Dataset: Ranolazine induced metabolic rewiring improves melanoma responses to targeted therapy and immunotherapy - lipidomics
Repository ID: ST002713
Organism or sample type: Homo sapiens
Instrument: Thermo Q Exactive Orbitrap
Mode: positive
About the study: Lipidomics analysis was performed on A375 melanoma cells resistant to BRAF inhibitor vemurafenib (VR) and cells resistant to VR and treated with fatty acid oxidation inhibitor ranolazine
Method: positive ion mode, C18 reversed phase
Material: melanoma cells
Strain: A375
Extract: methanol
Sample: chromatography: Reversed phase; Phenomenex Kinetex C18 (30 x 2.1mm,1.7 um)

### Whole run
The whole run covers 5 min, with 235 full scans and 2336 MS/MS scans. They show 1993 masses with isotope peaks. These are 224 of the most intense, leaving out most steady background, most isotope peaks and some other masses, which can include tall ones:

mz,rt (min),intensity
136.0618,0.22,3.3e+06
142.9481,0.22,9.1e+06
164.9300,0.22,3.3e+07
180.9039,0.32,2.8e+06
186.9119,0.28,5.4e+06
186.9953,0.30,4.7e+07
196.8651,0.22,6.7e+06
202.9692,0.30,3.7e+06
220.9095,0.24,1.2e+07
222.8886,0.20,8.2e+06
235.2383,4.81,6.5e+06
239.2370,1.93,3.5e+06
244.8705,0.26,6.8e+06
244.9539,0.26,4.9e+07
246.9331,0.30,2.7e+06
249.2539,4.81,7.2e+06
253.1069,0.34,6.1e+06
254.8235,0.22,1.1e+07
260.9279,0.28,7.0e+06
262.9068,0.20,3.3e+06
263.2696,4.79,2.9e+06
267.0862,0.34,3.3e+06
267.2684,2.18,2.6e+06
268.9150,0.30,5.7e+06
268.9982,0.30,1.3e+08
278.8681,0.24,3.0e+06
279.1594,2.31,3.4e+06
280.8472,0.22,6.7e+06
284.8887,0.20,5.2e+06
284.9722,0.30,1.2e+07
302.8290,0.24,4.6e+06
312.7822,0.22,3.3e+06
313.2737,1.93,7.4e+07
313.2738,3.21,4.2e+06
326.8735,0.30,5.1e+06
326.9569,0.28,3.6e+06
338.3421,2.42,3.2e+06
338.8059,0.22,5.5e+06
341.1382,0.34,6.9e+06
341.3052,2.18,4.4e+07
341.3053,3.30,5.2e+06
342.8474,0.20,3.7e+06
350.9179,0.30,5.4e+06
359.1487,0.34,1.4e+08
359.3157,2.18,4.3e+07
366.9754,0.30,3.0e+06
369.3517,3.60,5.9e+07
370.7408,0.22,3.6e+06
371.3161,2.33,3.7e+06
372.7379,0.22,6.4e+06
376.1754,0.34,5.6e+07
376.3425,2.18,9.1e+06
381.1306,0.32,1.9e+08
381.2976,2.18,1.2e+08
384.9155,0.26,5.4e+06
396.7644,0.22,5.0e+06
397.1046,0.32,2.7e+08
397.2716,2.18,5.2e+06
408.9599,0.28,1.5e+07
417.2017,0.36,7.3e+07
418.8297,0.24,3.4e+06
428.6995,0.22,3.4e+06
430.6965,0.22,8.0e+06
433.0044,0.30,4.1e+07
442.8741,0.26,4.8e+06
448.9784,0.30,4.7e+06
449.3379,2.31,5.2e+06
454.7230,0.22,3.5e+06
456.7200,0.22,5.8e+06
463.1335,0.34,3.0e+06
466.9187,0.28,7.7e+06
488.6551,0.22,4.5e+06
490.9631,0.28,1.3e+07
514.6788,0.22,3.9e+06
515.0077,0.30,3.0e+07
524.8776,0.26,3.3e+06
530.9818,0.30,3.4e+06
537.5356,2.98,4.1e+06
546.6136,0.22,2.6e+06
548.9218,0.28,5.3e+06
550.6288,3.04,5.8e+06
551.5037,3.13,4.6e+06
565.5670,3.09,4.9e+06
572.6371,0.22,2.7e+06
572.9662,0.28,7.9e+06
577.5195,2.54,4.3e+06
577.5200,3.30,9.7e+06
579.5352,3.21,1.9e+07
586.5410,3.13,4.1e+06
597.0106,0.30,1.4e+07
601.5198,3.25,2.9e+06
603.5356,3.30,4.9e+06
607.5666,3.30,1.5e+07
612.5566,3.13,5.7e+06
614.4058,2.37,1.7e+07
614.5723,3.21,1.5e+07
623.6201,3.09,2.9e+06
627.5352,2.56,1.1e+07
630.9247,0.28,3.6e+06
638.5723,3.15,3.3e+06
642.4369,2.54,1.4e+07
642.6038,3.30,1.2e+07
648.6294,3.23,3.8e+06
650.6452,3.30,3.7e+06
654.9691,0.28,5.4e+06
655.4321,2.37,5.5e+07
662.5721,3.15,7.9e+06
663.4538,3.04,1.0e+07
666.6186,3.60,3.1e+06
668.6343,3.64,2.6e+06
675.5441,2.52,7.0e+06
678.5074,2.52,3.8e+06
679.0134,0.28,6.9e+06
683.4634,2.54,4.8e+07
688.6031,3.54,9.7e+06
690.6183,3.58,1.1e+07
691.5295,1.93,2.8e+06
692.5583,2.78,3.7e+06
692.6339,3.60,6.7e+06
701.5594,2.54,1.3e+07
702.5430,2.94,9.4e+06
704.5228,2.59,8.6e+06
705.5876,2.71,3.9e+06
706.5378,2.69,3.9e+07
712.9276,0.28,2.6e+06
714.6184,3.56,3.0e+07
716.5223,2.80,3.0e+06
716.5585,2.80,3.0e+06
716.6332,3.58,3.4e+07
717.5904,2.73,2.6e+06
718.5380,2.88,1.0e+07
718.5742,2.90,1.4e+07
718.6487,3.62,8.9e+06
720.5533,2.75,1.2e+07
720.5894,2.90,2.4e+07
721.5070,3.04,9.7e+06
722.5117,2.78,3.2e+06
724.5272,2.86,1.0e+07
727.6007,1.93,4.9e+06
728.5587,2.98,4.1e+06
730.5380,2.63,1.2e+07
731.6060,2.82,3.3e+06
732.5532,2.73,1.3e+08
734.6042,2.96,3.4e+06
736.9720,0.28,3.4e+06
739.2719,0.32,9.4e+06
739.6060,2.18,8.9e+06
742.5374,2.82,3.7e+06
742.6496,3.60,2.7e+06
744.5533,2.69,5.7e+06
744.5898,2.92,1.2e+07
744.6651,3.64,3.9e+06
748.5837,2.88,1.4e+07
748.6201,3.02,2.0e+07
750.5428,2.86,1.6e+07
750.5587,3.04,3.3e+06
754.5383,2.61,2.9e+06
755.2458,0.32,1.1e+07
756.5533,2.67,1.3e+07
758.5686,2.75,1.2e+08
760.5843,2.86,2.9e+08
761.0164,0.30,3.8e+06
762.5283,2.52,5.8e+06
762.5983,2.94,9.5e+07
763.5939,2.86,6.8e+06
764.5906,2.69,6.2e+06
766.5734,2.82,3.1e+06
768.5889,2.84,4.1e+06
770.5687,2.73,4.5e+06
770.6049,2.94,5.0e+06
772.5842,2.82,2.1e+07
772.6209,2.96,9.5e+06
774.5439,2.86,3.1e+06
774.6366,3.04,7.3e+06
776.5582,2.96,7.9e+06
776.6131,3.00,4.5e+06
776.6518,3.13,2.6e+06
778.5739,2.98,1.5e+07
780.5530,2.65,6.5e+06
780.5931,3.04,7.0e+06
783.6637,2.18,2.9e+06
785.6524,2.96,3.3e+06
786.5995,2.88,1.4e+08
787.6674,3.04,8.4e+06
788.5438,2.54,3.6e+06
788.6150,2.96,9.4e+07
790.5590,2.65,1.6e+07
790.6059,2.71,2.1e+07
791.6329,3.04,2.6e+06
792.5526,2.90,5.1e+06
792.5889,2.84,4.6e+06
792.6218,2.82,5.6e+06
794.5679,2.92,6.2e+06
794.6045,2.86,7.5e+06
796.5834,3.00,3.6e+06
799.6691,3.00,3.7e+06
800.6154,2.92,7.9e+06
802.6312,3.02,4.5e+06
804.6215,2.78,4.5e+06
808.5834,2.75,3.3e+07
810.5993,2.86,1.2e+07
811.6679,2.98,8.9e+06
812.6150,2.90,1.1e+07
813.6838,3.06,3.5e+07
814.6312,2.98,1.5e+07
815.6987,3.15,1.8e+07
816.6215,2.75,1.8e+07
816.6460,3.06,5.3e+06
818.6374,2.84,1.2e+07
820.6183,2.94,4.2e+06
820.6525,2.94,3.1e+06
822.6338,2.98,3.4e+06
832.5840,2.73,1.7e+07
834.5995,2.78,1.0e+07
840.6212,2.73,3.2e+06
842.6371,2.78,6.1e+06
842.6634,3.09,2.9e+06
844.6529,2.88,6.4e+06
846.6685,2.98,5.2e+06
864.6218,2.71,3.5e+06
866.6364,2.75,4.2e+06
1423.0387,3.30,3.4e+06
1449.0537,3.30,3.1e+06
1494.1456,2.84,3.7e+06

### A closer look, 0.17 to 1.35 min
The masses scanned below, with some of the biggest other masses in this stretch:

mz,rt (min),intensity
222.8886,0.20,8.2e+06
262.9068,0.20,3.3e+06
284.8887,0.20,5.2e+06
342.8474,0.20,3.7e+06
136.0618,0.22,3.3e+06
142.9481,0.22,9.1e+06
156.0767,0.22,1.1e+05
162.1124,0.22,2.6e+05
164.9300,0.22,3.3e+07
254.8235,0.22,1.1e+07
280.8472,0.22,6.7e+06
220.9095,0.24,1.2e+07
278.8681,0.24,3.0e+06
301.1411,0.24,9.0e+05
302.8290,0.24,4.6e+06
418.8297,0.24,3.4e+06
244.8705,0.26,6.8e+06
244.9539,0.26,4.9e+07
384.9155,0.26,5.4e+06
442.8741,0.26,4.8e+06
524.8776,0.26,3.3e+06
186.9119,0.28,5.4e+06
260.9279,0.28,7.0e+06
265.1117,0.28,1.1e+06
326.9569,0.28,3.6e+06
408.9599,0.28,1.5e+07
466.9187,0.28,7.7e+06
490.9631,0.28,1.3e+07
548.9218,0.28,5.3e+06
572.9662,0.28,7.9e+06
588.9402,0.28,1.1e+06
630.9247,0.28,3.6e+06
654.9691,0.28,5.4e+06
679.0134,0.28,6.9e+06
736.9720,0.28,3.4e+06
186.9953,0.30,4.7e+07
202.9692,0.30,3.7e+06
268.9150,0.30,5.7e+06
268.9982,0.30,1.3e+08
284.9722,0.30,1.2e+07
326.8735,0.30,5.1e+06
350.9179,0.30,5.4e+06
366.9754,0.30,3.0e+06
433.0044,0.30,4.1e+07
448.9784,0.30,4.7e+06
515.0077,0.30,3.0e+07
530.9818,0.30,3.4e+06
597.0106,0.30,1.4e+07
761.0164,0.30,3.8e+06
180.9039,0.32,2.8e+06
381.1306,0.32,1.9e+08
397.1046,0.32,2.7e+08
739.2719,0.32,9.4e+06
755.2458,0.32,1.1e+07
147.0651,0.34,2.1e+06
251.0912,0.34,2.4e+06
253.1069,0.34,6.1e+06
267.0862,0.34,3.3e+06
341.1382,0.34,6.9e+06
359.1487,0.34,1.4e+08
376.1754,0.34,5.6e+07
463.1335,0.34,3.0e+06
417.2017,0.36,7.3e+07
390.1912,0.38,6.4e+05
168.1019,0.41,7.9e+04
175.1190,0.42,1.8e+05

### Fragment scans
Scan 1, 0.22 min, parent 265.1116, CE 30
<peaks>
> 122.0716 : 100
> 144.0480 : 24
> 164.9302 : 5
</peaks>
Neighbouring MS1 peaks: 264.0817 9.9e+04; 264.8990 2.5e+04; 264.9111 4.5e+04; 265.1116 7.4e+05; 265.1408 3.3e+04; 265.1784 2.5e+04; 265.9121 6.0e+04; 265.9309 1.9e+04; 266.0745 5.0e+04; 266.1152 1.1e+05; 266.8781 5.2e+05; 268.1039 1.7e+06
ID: The ion is C12H17N4OS+. Likely class: Diazines.
Fragment ions: 122.0716 = C6H8N3+; 144.0480 = C6H10NOS+

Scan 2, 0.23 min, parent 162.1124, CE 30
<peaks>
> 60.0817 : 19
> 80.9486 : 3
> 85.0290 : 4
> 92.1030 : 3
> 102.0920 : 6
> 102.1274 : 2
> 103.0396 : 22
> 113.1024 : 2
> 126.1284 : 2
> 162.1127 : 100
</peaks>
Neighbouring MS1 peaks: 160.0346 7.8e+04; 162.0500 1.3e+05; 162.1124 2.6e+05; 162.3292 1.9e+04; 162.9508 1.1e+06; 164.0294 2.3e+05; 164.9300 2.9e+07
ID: The ion is C7H16NO3+.
Fragment ions: 60.0817 = C3H10N+; 85.0290 = C4H5O2+; 102.0920 = C5H12NO+ (C2H4O2 lost); 103.0396 = C4H7O3+ (C3H9N lost); 162.1127 = C7H16NO3+ precursor

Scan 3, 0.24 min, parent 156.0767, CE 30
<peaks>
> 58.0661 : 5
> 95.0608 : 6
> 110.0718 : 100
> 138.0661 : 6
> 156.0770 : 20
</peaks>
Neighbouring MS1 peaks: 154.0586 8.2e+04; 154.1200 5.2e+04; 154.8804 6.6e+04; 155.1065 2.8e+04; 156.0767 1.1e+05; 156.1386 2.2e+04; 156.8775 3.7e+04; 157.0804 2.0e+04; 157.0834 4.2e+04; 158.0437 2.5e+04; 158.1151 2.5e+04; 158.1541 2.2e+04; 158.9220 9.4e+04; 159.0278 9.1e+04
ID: C6H9N3O2, seen as [M+H]+; assigned to histidine, NC(Cc1c[nH]cn1)C(=O)O. Likely class: Carboxylic acids and derivatives.
Fragment ions: 58.0661 = C3H8N+ (C3H2N2O2 lost); 95.0608 = C5H7N2+ (CH3NO2 lost); 110.0718 = C5H8N3+ histidine immonium; 138.0661 = C6H8N3O+ (H2O lost); 156.0770 = C6H10N3O2+ precursor
Ranked candidates for C6H9N3O2 [M+H]+: histidine, NC(Cc1c[nH]cn1)C(=O)O (91%); other (9%)

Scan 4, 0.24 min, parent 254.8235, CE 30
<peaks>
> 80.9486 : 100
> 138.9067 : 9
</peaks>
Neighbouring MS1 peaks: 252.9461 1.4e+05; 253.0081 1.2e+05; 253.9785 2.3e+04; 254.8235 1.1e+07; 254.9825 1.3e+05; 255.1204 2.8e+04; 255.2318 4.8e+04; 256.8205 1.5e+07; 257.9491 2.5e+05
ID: Probably not a sample metabolite as such: salt cluster ion, Cl4Na5+.

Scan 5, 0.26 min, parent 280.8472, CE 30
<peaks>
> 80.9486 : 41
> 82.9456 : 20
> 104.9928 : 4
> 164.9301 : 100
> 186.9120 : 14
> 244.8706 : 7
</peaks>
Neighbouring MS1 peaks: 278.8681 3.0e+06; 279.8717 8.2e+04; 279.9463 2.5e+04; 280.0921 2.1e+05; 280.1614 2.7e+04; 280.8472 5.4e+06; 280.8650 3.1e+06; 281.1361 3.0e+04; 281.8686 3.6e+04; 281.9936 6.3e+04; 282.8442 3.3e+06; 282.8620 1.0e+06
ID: Reads as inorganic or metal-containing ion.

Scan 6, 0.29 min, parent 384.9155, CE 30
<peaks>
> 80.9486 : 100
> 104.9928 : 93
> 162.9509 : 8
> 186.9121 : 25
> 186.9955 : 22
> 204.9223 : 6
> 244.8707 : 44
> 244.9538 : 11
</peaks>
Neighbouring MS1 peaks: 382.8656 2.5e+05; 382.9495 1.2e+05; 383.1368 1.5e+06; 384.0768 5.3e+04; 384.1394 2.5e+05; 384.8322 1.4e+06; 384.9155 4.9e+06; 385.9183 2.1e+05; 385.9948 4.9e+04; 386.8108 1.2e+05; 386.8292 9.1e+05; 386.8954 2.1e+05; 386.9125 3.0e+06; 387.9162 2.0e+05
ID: Probably not a sample metabolite as such: salt cluster ion, C6H9O6Cl2Na6+.

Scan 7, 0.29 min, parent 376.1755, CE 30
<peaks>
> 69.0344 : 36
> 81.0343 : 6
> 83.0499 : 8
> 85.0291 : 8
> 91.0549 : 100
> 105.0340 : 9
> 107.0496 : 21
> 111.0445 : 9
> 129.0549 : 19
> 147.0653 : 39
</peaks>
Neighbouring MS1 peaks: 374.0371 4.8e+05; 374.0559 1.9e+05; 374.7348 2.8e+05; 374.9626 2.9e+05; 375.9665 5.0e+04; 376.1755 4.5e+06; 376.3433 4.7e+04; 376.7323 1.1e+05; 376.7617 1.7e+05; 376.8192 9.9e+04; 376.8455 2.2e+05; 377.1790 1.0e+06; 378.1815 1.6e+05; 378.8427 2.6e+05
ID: Ion C20H26NO6+, likely [M+NH4]+ of C20H22O6; structure open.
Fragment ions: 69.0344 = C4H5O+; 81.0343 = C5H5O+; 83.0499 = C5H7O+; 85.0291 = C4H5O2+; 91.0549 = C7H7+; 105.0340 = C7H5O+; 107.0496 = C7H7O+; 111.0445 = C6H7O2+; 129.0549 = C6H9O3+; 147.0653 = C6H11O4+
Ranked candidates for C20H22O6 [M+NH4]+: OCC(O)C1OC(c2ccccc2)OC2COC(c3ccccc3)OC21 (15%); OCC1OC(c2ccccc2)OC2C(CO)OC(c3ccccc3)OC12 (9%); OCC1OC(c2ccccc2)OCC(O)C2OC(c3ccccc3)OC12 (6%); OC1COC(c2ccccc2)OCC2OC(c3ccccc3)OC2C1O (5%); OC1COC(c2ccccc2)OC(C2COC(c3ccccc3)O2)C1O (5%); other (60%)

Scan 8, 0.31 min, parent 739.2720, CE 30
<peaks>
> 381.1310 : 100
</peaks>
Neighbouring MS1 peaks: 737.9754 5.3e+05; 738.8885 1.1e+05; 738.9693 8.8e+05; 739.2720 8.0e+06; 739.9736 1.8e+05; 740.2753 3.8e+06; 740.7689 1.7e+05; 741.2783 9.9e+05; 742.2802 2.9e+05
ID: Elutes with scan 7, and together they fit one molecule, C20H22O6, as [M+NH4]+ there and [2M+Na]+ here. That would make the ion C40H44NaO12+.
Fragment ions: 381.1310 = C29H17O+

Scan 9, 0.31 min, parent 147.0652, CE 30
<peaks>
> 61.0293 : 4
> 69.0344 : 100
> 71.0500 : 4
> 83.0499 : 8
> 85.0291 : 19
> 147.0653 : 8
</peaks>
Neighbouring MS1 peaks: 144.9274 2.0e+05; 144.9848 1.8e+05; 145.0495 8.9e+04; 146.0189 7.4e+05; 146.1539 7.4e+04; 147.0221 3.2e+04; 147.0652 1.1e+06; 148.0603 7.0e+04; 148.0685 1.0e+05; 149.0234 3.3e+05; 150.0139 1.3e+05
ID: Comes out with scan 7, whose fragments include this mass, so it may be a piece broken off in the ion source. Without that clue: The ion is C6H11O4+. Likely class: Organooxygen compounds.
Fragment ions: 61.0293 = C2H5O2+ (C4H6O2 lost); 69.0344 = C4H5O+ (C2H6O3 lost); 71.0500 = C4H7O+ (C2H4O3 lost); 83.0499 = C5H7O+ (CH2O2 + H2O lost); 85.0291 = C4H5O2+ (C2H6O2 lost); 147.0653 = C6H11O4+ precursor

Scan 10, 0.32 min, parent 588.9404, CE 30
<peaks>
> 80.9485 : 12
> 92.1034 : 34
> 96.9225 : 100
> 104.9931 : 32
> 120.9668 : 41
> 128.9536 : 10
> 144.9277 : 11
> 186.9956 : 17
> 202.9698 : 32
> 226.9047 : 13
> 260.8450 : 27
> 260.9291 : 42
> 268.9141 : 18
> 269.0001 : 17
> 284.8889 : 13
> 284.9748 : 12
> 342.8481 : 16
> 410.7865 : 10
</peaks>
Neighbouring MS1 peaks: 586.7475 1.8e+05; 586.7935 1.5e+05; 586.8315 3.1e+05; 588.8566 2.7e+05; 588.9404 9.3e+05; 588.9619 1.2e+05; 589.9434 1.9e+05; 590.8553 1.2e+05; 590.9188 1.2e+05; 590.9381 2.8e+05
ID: Reads as inorganic or metal-containing ion.

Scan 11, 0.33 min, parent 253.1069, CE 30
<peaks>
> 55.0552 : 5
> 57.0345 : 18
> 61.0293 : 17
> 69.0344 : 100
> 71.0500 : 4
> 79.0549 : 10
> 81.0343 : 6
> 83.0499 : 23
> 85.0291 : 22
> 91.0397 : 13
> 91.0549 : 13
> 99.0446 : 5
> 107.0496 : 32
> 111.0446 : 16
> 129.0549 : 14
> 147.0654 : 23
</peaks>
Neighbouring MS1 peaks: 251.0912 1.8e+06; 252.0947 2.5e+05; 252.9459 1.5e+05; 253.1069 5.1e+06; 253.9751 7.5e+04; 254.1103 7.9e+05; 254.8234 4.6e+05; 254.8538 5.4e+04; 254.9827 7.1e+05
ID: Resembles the [M+H-H2O]+ spectrum of 4,6-O-Benzylidene-D-glucopyranose (OC1OC2COC(c3ccccc3)OC2C(O)C1O, m/z 251.0914); the precursor differs by +H2. 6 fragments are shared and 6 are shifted. Ion formula C13H17O5+. The scaffold is a hypothesis.
Fragment ions: 55.0552 = C4H7+; 57.0345 = C3H5O+; 69.0344 = C4H5O+; 71.0500 = C4H7O+; 79.0549 = C6H7+; 81.0343 = C5H5O+; 83.0499 = C5H7O+; 85.0291 = C4H5O2+; 99.0446 = C5H7O2+; 107.0496 = C7H7O+; 111.0446 = C6H7O2+; 129.0549 = C6H9O3+

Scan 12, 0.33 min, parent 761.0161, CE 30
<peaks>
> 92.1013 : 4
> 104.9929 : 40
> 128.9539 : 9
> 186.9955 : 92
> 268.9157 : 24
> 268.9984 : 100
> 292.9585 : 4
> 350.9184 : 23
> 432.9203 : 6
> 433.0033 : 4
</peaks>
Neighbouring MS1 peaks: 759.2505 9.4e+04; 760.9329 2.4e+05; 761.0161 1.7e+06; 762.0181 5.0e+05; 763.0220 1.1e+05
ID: Probably not a sample metabolite as such: salt cluster ion, C18H27O18Na10+.

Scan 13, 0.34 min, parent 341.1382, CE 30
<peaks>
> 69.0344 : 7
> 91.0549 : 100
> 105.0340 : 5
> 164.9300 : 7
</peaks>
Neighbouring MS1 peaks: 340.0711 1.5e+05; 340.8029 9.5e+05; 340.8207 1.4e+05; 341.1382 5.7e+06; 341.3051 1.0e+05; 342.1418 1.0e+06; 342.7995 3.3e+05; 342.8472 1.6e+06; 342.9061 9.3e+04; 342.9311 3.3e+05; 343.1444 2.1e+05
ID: The ion is C20H21O5+.
Fragment ions: 69.0344 = C4H5O+; 91.0549 = C7H7+; 105.0340 = C7H5O+
Ranked candidates: c1ccc(C2OCC3OCC4OC(c5ccccc5)OC4C3O2)cc1 as [M+H]+ (13%); c1ccc(C2OCC3OC4COC(c5ccccc5)OC4C3O2)cc1 as [M+H]+ (11%); OCC1OC(c2ccccc2)OC2C(CO)OC(c3ccccc3)OC12 as [M+H-H2O]+ (7%); c1ccc(C2OC3COC(c4ccccc4)OC3C(C3CO3)O2)cc1 as [M+H]+ (6%); O=C(OC1COC2C(OCc3ccccc3)COC12)c1ccccc1 as [M+H]+ (5%); other (58%)

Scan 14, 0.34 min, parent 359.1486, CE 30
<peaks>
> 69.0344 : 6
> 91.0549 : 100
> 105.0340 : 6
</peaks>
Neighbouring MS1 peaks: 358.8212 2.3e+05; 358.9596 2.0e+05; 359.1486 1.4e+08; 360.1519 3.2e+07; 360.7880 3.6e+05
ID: Comes out with scan 7, and the two masses fit one molecule, C20H22O6, as [M+NH4]+ there and [M+H]+ here. That would make the ion C20H23O6+.
Fragment ions: 69.0344 = C4H5O+; 91.0549 = C7H7+; 105.0340 = C7H5O+

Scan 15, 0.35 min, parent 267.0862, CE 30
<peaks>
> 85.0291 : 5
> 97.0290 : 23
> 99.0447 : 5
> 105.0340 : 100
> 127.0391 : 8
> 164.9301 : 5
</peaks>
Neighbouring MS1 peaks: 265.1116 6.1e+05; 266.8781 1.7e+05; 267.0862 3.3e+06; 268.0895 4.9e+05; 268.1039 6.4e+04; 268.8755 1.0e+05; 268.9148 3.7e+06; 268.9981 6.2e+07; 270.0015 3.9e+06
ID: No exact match. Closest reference: 4,6-O-Benzylidene-D-glucopyranose, OC1OC2COC(c3ccccc3)OC2C(O)C1O ([M+H]+ 269.1020), shifted by -2.0157 (-H2). (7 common, 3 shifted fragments) So [M+H]+ of C13H14O6. Treat the relationship as a lead only.
Fragment ions: 85.0291 = C4H5O2+; 97.0290 = C5H5O2+; 99.0447 = C5H7O2+; 105.0340 = C7H5O+; 127.0391 = C6H7O3+

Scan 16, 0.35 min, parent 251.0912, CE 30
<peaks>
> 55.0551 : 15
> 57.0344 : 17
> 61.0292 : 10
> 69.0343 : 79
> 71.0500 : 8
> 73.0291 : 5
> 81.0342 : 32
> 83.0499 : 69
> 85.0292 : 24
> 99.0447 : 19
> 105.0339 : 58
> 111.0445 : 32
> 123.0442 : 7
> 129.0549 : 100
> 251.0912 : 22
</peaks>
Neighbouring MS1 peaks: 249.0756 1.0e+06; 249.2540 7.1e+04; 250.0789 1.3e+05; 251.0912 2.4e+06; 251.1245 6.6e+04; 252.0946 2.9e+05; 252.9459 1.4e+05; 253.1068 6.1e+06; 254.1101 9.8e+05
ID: The ion is C13H15O5+.
Fragment ions: 55.0551 = C4H7+; 57.0344 = C3H5O+; 61.0292 = C2H5O2+; 69.0343 = C4H5O+; 71.0500 = C4H7O+; 73.0291 = C3H5O2+; 81.0342 = C5H5O+; 83.0499 = C5H7O+; 85.0292 = C4H5O2+; 99.0447 = C5H7O2+; 105.0339 = C7H5O+; 111.0445 = C6H7O2+; 123.0442 = C7H7O2+; 129.0549 = C6H9O3+; 251.0912 = C13H15O5+ precursor

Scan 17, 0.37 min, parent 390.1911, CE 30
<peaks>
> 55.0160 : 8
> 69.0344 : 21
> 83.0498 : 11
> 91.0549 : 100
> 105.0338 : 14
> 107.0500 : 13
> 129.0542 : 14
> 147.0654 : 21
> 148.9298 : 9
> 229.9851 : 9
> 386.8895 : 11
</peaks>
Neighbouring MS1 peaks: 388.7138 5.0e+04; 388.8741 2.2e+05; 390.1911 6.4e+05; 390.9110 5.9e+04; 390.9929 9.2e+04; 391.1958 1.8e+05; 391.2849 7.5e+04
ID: Ion C21H28NO6+, likely [M+NH4]+ of C21H24O6; structure open.
Fragment ions: 69.0344 = C4H5O+; 83.0498 = C5H7O+; 91.0549 = C7H7+; 105.0338 = C7H5O+; 107.0500 = C7H7O+; 147.0654 = C6H11O4+
Ranked candidates for C21H24O6 [M+NH4]+: COC1OC2COC(c3ccccc3)OC2C(OCc2ccccc2)C1O (18%); COC1OC2COC(c3ccccc3)OC2C(O)C1OCc1ccccc1 (6%); COC1C(OCc2ccccc2)OC2COC(c3ccccc3)OC2C1O (4%); other (72%)

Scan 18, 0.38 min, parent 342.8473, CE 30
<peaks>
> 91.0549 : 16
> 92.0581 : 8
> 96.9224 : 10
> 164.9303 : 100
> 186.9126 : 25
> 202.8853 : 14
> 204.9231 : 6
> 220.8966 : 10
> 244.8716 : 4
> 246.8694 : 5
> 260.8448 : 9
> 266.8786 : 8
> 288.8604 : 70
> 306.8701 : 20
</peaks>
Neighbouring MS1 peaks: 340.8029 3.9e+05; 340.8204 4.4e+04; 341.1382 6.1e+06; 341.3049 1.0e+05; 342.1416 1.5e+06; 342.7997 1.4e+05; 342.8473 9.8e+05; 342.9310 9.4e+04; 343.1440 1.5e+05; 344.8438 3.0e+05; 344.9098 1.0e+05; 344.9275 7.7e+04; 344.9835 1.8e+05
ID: Reads as inorganic or metal-containing ion.

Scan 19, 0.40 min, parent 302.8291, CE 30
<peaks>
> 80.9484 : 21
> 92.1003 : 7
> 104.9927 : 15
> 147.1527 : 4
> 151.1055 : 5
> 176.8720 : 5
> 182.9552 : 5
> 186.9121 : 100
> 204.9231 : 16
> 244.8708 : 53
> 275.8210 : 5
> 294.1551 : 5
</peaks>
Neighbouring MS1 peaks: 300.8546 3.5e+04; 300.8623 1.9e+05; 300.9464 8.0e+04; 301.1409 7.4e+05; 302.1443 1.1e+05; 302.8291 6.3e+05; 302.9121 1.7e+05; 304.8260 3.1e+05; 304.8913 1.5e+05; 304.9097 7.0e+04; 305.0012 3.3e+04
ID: Reads as inorganic or metal-containing ion.

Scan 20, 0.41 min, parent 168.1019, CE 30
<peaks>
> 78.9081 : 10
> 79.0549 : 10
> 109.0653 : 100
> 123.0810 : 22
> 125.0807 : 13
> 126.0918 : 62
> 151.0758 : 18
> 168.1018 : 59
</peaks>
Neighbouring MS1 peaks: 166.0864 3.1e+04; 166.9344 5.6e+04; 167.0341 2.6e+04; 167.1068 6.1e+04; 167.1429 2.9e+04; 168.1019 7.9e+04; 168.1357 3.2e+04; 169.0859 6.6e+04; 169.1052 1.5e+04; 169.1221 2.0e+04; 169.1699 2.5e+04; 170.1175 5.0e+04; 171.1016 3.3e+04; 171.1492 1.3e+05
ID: Ion C9H14NO2+, likely [M+H]+ of C9H13NO2; structure open.
Fragment ions: 79.0549 = C6H7+ (C3H7NO2 lost); 109.0653 = C7H9O+ (C2H5NO lost); 123.0810 = C8H11O+ (CH3NO lost); 126.0918 = C7H12NO+ (C2H2O lost); 151.0758 = C9H11O2+ (NH3 lost); 168.1018 = C9H14NO2+ precursor
Ranked candidates: Azaspirodecanedione, O=C1CC2(CCCC2)CC(=O)N1 as [M+H]+ (48%); p-Tolyl acetate, CC(=O)Oc1ccc(C)cc1 as [M+NH4]+ (12%); o-Tolyl acetate, CC(=O)Oc1ccccc1C as [M+NH4]+ (4%); other (36%)

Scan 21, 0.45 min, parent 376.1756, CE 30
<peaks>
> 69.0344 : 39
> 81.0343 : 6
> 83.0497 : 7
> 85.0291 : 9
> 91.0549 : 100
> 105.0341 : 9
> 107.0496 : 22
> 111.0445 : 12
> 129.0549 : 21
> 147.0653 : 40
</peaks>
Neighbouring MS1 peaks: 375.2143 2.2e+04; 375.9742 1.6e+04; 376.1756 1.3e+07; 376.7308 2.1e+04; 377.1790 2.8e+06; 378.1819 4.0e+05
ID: Ion C20H26NO6+, likely [M+NH4]+ of C20H22O6; structure open.
Fragment ions: 69.0344 = C4H5O+; 81.0343 = C5H5O+; 83.0497 = C5H7O+; 85.0291 = C4H5O2+; 91.0549 = C7H7+; 105.0341 = C7H5O+; 107.0496 = C7H7O+; 111.0445 = C6H7O2+; 129.0549 = C6H9O3+; 147.0653 = C6H11O4+
Ranked candidates for C20H22O6 [M+NH4]+: OCC(O)C1OC(c2ccccc2)OC2COC(c3ccccc3)OC21 (15%); OCC1OC(c2ccccc2)OC2C(CO)OC(c3ccccc3)OC12 (9%); OCC1OC(c2ccccc2)OCC(O)C2OC(c3ccccc3)OC12 (6%); OC1COC(c2ccccc2)OCC2OC(c3ccccc3)OC2C1O (5%); OC1COC(c2ccccc2)OC(C2COC(c3ccccc3)O2)C1O (5%); other (60%)

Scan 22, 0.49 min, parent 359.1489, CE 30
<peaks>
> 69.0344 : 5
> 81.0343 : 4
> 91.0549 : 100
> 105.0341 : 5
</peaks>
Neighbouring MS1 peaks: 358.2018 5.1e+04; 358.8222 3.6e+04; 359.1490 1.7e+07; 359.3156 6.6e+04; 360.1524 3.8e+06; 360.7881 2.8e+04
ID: Appears at about the same time as scan 7, and the two masses fit one molecule, C20H22O6, as [M+NH4]+ there and [M+H]+ here. So this ion is probably C20H23O6+.
Fragment ions: 69.0344 = C4H5O+; 81.0343 = C5H5O+; 91.0549 = C7H7+; 105.0341 = C7H5O+

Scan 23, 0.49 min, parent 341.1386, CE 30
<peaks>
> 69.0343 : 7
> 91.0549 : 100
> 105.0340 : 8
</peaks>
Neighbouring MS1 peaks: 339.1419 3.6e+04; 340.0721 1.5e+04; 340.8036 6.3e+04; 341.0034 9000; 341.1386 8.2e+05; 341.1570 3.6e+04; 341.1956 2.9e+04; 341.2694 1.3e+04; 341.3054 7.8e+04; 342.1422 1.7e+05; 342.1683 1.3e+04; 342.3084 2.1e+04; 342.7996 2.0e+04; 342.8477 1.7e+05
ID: The ion is C20H21O5+.
Fragment ions: 69.0343 = C4H5O+; 91.0549 = C7H7+; 105.0340 = C7H5O+

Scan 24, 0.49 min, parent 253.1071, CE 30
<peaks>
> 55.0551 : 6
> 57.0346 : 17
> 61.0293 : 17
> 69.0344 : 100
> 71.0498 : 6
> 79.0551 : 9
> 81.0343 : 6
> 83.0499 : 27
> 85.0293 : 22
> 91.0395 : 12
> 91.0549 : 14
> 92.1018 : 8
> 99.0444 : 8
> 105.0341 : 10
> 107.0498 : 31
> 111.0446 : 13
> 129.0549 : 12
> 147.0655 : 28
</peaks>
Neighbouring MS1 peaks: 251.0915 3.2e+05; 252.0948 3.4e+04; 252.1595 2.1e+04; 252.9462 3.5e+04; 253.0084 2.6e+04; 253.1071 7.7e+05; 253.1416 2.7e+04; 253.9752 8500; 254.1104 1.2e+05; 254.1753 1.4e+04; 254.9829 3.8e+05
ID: Ion C13H17O5+, likely [M+H]+ of C13H16O5; structure open.
Fragment ions: 55.0551 = C4H7+; 57.0346 = C3H5O+; 61.0293 = C2H5O2+; 69.0344 = C4H5O+; 71.0498 = C4H7O+; 79.0551 = C6H7+; 81.0343 = C5H5O+; 83.0499 = C5H7O+; 85.0293 = C4H5O2+; 91.0395 = C3H7O3+; 91.0549 = C7H7+; 99.0444 = C5H7O2+; 105.0341 = C7H5O+; 107.0498 = C7H7O+; 111.0446 = C6H7O2+; 129.0549 = C6H9O3+; 147.0655 = C6H11O4+
Ranked candidates for C13H16O5 [M+H]+: OC1COC2COC(c3ccccc3)OC2C1O (34%); OCC(O)C1OC(c2ccccc2)OC2COC21 (5%); other (61%)

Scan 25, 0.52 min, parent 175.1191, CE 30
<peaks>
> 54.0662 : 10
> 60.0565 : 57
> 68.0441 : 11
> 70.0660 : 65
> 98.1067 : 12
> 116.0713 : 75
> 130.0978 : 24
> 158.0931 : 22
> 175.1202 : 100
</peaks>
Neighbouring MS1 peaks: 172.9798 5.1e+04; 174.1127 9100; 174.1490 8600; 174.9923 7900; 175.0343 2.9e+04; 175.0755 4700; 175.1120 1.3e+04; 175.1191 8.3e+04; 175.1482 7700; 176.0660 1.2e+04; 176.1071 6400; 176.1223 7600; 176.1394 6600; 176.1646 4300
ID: Level 2: Arginine | C6H14N4O2 | [M+H]+ | N=C(N)NCCCC(N)C(=O)O. Class: Organic acids and derivatives / Carboxylic acids and derivatives.
Fragment ions: 70.0660 = C4H8N+; 116.0713 = C5H10NO2+ (piece *CCCC(N)C(=O)O); 130.0978 = C5H12N3O+ (CH3NO lost); 158.0931 = C6H12N3O2+ (NH3 lost); 175.1202 = C6H15N4O2+ precursor

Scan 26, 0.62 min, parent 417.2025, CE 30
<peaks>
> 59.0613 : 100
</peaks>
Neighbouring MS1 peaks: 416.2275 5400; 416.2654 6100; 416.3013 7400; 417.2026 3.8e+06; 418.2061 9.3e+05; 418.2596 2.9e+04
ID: The ion is C22H29N2O6+. Another ion of the same compound would help confirm this.
Fragment ions: 59.0613 = C2H7N2+

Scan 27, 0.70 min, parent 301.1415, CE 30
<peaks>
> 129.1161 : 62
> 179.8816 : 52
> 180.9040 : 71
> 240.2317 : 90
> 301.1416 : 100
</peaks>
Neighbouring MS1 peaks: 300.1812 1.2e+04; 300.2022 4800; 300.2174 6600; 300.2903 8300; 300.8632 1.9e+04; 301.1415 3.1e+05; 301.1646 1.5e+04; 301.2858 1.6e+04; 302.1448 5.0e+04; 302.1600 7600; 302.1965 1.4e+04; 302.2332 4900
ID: The ion is C16H22NaO4+. Another ion of the same compound would help confirm this. Much of the strong signal is not assigned to this ion.

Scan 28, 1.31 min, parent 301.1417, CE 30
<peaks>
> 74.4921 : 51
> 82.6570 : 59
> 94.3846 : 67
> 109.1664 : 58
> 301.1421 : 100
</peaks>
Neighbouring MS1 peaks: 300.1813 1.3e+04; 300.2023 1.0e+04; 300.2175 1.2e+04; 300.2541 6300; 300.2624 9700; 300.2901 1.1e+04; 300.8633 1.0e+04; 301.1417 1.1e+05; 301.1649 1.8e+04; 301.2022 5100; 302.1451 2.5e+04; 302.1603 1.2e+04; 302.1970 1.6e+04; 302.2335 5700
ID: The ion is C16H22NaO4+. Another ion of the same compound would help confirm this. Much of the strong signal is not assigned to this ion.

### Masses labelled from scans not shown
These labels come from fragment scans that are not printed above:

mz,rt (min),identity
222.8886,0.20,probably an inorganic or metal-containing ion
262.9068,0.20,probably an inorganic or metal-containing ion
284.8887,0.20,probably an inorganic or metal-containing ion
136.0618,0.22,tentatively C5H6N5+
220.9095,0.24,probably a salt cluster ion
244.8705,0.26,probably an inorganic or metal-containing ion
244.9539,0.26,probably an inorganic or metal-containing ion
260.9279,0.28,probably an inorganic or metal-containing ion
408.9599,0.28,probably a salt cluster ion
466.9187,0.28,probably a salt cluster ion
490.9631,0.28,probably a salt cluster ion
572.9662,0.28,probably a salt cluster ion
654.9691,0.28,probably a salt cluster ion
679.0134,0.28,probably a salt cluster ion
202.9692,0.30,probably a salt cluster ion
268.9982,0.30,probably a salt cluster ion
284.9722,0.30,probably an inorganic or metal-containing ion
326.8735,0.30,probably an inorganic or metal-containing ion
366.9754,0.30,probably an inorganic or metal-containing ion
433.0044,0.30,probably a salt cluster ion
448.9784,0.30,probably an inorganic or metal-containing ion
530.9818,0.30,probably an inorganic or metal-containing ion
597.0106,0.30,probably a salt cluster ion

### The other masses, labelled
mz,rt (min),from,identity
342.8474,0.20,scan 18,probably an inorganic or metal-containing ion
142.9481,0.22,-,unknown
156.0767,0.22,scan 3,"histidine, C6H9N3O2 [M+H]+"
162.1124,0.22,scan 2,C7H16NO3+
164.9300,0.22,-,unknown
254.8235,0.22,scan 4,probably a salt cluster ion
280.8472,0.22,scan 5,probably an inorganic or metal-containing ion
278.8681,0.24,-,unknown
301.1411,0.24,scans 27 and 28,probably C16H22NaO4+ (the spectrum may be mixed)
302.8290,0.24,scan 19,probably an inorganic or metal-containing ion
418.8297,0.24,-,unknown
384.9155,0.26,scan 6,probably a salt cluster ion
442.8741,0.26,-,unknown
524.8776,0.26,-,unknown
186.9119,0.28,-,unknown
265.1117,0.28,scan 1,C12H17N4OS+
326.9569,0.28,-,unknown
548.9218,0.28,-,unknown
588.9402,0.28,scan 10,probably an inorganic or metal-containing ion
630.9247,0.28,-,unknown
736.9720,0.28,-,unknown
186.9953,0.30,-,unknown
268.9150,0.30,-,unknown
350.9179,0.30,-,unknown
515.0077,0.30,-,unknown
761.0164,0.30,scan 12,probably a salt cluster ion
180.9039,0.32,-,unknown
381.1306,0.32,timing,probably [M+Na]+ of the molecule that gives 359.1487 (C20H22O6)
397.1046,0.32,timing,probably [M+K]+ of the molecule that gives 359.1487 (C20H22O6)
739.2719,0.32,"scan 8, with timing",probably [2M+Na]+ of the molecule that gives 359.1487 (C20H22O6)
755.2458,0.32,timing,probably [2M+K]+ of the molecule that gives 359.1487 (C20H22O6)
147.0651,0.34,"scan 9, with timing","C6H11O4+, probably an in-source fragment of the molecule that gives 253.1069 (C13H16O5)"
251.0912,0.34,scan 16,C13H15O5+
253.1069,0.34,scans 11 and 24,probably C13H16O5 [M+H]+
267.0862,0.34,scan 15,probably C13H14O6 [M+H]+
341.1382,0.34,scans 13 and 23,C20H21O5+
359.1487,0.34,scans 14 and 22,probably C20H22O6 [M+H]+
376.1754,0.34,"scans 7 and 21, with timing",probably [M+NH4]+ of the molecule that gives 359.1487 (C20H22O6)
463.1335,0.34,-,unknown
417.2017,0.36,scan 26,probably C22H29N2O6+
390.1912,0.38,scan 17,probably C21H24O6 [M+NH4]+
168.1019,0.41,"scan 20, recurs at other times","probably C9H13NO2 [M+H]+ (perhaps background, or a peak's tail)"
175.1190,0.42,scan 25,"putatively Arginine, C6H14N4O2 [M+H]+"

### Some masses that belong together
- At 0.34 min, 6 masses probably come from one molecule, C20H22O6: 359.1487 [M+H]+, 381.1306 [M+Na]+, 376.1754 [M+NH4]+, 397.1046 [M+K]+, 739.2719 [2M+Na]+ and 755.2458 [2M+K]+.
- At 0.34 min, 2 masses probably come from one molecule, C13H16O5: 253.1069 [M+H]+ and 147.0651 fragment.